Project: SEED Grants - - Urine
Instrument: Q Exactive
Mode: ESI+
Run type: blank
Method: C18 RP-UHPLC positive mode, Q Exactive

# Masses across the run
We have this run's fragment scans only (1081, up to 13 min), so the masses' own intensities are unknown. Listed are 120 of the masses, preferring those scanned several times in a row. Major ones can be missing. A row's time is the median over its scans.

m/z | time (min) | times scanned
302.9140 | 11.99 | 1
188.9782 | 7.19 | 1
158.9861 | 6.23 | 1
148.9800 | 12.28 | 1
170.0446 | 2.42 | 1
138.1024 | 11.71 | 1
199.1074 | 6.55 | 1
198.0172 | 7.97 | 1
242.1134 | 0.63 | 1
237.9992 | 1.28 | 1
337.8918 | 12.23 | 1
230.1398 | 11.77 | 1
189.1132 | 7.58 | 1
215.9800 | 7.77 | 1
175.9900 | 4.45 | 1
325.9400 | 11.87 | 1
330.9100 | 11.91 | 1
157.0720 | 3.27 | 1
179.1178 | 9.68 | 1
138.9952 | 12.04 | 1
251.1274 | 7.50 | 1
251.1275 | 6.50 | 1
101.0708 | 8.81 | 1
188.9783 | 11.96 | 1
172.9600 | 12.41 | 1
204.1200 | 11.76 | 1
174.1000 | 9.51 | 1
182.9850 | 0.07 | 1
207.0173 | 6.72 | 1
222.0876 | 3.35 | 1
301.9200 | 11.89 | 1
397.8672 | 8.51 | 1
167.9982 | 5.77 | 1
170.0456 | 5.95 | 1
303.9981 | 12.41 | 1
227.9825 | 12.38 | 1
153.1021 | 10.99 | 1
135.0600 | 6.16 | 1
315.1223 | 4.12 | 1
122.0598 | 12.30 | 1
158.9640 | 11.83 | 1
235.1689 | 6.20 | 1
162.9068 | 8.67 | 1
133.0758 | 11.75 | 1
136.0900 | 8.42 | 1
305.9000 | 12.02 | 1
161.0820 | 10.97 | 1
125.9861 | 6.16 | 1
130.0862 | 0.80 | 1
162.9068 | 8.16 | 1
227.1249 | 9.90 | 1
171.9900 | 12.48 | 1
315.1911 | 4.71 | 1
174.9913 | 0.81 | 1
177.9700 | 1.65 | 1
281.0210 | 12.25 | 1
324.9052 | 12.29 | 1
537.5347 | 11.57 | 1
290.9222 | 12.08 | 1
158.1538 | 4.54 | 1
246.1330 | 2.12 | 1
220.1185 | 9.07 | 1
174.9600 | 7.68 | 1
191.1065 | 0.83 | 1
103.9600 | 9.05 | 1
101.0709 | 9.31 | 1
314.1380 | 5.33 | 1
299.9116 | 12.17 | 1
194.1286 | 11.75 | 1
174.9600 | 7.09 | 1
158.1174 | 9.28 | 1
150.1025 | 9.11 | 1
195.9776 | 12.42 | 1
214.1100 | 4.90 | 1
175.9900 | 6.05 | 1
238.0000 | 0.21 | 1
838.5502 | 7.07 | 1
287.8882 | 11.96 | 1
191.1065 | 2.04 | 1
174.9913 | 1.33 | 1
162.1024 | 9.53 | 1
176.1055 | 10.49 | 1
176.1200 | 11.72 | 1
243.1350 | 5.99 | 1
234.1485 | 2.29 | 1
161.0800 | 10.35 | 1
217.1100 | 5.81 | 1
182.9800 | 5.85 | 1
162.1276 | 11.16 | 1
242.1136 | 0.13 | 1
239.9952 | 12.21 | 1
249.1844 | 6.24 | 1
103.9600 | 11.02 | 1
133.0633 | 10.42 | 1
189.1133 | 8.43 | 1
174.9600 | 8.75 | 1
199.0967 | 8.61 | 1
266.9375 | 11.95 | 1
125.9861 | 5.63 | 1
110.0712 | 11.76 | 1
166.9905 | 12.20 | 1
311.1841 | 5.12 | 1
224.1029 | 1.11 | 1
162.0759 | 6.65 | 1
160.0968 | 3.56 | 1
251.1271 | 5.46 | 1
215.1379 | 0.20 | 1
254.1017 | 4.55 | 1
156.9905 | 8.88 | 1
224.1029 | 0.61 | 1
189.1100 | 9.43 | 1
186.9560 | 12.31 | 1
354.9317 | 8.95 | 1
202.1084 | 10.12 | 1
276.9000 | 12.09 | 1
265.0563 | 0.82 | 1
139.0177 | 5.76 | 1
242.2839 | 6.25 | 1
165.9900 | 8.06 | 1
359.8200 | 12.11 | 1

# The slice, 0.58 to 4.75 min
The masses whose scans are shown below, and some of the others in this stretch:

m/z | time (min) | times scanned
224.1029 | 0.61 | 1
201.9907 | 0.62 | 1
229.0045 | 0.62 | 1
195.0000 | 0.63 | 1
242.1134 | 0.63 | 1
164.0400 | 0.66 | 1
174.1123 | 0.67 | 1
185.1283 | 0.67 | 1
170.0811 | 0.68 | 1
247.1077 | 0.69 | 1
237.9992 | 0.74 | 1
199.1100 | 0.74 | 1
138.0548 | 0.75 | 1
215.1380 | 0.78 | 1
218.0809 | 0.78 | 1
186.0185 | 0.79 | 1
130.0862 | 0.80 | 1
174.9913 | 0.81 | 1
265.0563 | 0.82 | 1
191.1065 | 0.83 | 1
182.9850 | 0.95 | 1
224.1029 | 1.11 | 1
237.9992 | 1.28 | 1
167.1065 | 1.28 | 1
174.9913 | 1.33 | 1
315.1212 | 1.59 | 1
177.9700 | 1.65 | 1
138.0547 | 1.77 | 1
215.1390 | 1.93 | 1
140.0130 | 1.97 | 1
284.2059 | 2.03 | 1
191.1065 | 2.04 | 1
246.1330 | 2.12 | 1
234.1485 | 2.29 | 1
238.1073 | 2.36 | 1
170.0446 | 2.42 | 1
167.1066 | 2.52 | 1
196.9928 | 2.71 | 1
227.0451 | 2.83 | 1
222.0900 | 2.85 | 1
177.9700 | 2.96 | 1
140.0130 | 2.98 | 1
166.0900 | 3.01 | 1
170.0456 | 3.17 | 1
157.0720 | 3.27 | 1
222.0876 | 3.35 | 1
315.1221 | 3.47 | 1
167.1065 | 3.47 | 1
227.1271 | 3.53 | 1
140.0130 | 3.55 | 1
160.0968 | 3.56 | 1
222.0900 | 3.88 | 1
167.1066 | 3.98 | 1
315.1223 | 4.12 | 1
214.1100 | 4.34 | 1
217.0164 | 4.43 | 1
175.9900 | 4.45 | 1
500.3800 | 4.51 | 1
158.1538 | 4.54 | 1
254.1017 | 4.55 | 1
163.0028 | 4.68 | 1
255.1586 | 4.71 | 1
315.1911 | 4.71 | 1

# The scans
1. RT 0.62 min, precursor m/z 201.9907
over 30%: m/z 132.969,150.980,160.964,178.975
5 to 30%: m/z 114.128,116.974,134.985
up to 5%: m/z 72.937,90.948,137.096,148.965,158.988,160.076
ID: Likely inorganic or metal-containing ion. Estimated probability 0.80.

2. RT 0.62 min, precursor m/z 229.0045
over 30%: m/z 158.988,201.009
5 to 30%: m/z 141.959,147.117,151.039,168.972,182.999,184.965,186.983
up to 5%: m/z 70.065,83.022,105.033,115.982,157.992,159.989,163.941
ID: Mass differences fit CO to 201.009.

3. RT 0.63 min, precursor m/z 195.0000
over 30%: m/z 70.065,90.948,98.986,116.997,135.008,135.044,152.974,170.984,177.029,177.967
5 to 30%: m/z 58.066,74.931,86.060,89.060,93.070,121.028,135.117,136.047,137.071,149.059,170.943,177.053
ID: Reads as calcium adduct ion (CaC4H11O4S+). Estimated probability 0.53.

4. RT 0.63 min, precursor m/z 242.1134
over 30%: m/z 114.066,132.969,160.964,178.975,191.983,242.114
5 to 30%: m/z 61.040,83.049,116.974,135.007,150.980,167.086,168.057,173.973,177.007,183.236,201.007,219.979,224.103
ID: Tentative composition C10H16N3O4+. Another ion of the same compound would help confirm this.

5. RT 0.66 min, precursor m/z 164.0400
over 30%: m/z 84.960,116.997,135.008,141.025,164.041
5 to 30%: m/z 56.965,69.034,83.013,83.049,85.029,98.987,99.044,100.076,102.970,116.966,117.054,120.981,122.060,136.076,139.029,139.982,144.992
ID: No annotation.

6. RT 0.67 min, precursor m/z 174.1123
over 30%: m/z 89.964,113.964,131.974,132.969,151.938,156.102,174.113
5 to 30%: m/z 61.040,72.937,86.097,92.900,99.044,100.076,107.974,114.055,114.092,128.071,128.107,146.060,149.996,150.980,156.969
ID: Ion C8H16NO3+, likely [M+H]+ of C8H15NO3; structure open. Some main peaks are unassigned, so the spectrum may be mixed.

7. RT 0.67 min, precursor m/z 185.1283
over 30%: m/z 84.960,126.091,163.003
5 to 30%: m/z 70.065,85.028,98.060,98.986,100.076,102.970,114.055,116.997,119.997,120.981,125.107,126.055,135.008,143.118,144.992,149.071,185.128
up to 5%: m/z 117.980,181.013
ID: Ion C9H17N2O2+, likely [M+H]+ of C9H16N2O2; structure open. Some main peaks are unassigned, so the spectrum may be mixed.

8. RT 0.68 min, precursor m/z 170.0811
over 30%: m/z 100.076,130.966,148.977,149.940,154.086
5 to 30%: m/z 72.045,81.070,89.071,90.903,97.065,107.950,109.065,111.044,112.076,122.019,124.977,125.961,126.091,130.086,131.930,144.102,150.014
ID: Likely inorganic or metal-containing ion. Estimated probability 0.80.

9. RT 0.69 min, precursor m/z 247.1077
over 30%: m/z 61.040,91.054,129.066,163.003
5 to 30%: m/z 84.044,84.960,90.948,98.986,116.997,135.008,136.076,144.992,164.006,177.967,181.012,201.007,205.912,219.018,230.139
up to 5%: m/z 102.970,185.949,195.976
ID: The ion is C13H15N2O3+. Some main peaks are unassigned, so the spectrum may be mixed.

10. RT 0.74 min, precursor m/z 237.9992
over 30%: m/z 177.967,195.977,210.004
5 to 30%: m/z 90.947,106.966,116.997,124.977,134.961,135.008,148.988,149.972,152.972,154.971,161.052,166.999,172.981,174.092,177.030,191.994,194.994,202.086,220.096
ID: Likely inorganic or metal-containing ion. Estimated probability 0.80.

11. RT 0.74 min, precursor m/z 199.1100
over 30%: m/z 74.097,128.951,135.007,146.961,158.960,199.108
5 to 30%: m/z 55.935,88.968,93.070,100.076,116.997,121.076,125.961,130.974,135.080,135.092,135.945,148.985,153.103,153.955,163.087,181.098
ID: Small ions: 153.103 C8H13N2O+, 135.080 C9H11O+, 93.070 C7H9+, 74.097 C4H12N+.

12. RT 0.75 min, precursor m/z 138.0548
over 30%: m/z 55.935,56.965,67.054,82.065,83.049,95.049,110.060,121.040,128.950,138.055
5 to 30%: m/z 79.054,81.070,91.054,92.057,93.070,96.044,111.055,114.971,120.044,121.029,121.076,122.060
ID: The ion is C7H8NO2+.

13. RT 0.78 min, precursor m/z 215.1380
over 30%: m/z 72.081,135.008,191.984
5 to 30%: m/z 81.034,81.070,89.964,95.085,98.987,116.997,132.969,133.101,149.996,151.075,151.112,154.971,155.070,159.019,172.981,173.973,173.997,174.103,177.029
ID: The ion is C10H19N2O3+. This scan alone may not settle the call. Some main peaks are unassigned, so the spectrum may be mixed.

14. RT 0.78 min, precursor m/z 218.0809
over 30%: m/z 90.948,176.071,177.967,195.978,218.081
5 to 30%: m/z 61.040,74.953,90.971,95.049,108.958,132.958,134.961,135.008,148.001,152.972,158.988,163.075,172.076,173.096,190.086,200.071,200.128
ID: Tentative composition C12H12NO3+. Some main peaks are unassigned, so the spectrum may be mixed.

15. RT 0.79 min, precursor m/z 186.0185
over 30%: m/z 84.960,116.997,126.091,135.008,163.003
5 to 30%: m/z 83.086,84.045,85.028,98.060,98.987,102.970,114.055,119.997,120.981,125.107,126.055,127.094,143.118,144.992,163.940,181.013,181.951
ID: Tentative composition C5H9NNaO3S+. Another ion of the same compound would help confirm this.

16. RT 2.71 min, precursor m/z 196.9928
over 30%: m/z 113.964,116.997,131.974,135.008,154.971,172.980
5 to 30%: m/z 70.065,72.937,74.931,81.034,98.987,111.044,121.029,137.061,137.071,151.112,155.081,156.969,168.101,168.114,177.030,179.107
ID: Unknown.

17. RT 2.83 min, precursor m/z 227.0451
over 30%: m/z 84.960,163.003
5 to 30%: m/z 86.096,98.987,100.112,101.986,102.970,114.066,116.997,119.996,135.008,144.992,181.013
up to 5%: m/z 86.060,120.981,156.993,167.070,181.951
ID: Not annotated.

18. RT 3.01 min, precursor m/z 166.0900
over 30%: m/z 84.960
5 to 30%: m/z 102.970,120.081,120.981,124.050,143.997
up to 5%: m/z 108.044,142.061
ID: No confident match or formula.

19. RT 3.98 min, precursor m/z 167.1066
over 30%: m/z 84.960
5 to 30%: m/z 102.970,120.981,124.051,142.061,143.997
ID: Tentative composition C10H15O2+. Another ion of the same compound would help confirm this. Some main peaks are unassigned, so the spectrum may be mixed.

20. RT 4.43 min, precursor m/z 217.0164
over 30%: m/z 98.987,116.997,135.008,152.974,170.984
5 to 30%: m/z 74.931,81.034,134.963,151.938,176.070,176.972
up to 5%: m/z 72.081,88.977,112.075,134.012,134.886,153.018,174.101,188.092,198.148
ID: Likely inorganic or metal-containing ion. Estimated probability 0.80.

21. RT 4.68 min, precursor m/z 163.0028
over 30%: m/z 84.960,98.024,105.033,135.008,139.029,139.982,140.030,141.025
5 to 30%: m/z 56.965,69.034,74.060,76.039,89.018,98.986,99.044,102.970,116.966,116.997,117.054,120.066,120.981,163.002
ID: Mass differences fit CO to 135.008, CH2O2 to 116.997, CH2O2 + H2O to 98.986. Small ions: 98.024 C4H4NO2+.

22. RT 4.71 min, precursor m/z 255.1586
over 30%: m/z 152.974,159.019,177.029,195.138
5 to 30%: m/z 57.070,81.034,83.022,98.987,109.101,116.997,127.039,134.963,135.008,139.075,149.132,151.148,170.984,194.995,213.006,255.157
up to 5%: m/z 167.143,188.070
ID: Ion C14H23O4+, likely [M+H]+ of C14H22O4; structure open. Some main peaks are unassigned, so the spectrum may be mixed.

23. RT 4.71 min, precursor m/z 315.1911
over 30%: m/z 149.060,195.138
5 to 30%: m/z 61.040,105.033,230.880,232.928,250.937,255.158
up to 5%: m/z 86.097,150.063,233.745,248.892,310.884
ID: Candidate ion formulas, none certain: C15H27N2O5+ 0.82. The first would be C15H26N2O5 as [M+H]+. Assuming C15H27N2O5+: peaks explained: 255.158 C14H23O4+, 195.138 C12H19O2+, 149.060 C9H9O2+, 105.033 C7H5O+, 86.097 C5H12N+.

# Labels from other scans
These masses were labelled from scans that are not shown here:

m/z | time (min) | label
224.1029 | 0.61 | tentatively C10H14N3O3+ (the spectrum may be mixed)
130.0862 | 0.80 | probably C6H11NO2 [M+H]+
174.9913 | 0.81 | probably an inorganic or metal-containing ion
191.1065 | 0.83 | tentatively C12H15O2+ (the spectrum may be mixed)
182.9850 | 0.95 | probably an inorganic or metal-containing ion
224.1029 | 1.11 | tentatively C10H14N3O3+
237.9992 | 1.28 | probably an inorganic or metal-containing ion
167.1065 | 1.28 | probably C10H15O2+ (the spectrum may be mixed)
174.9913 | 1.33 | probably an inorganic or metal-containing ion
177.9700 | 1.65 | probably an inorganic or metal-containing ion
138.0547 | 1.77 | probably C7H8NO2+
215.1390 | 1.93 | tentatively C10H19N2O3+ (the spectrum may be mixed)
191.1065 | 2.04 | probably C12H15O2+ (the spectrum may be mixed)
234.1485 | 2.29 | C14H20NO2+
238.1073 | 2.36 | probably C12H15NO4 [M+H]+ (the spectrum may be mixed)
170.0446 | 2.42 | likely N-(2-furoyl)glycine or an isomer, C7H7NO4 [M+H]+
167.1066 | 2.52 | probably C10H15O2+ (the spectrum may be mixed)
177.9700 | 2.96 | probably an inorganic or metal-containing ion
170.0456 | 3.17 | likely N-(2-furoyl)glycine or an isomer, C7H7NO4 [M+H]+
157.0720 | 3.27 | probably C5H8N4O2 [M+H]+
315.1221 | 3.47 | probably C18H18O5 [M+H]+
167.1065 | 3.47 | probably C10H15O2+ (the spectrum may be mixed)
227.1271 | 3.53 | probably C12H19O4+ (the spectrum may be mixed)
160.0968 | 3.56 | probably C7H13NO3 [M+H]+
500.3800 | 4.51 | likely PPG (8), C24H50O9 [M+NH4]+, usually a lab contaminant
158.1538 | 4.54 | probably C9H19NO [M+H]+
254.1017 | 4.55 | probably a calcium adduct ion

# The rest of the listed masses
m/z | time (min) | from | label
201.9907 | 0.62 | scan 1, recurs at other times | probably an inorganic or metal-containing ion (perhaps background, or a peak's tail)
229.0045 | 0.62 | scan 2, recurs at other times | no label (perhaps background, or a peak's tail)
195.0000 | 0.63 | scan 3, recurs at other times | probably a calcium adduct ion (perhaps background, or a peak's tail)
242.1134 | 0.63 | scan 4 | tentatively C10H16N3O4+
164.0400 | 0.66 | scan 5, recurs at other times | no label (perhaps background, or a peak's tail)
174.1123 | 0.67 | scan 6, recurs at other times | probably C8H15NO3 [M+H]+ (the spectrum may be mixed) (perhaps background, or a peak's tail)
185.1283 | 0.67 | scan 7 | probably C9H16N2O2 [M+H]+ (the spectrum may be mixed)
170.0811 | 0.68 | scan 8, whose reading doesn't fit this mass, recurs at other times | no label (perhaps background, or a peak's tail)
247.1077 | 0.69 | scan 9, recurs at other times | probably C13H15N2O3+ (the spectrum may be mixed) (perhaps background, or a peak's tail)
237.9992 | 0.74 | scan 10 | probably an inorganic or metal-containing ion
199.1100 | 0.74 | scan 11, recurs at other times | no label (perhaps background, or a peak's tail)
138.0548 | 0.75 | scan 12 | probably C7H8NO2+
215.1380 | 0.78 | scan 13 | probably C10H19N2O3+ (the spectrum may be mixed)
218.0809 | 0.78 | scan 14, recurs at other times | tentatively C12H12NO3+ (the spectrum may be mixed) (perhaps background, or a peak's tail)
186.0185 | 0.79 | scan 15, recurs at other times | tentatively C5H9NNaO3S+ (perhaps background, or a peak's tail)
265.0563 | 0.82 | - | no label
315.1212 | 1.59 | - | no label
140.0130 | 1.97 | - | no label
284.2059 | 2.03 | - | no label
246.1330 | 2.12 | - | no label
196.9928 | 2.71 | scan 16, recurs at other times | no label (perhaps background, or a peak's tail)
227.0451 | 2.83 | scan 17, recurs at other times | no label (perhaps background, or a peak's tail)
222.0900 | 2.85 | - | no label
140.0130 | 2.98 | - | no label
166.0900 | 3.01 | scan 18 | no label
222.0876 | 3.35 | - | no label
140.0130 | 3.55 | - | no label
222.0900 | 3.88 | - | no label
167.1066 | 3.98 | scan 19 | tentatively C10H15O2+ (the spectrum may be mixed)
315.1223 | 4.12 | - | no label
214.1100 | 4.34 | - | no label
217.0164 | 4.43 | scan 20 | probably an inorganic or metal-containing ion
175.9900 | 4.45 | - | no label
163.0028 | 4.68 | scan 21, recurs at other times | no label (perhaps background, or a peak's tail)
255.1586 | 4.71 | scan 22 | probably C14H22O4 [M+H]+ (the spectrum may be mixed)
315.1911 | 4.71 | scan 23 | no label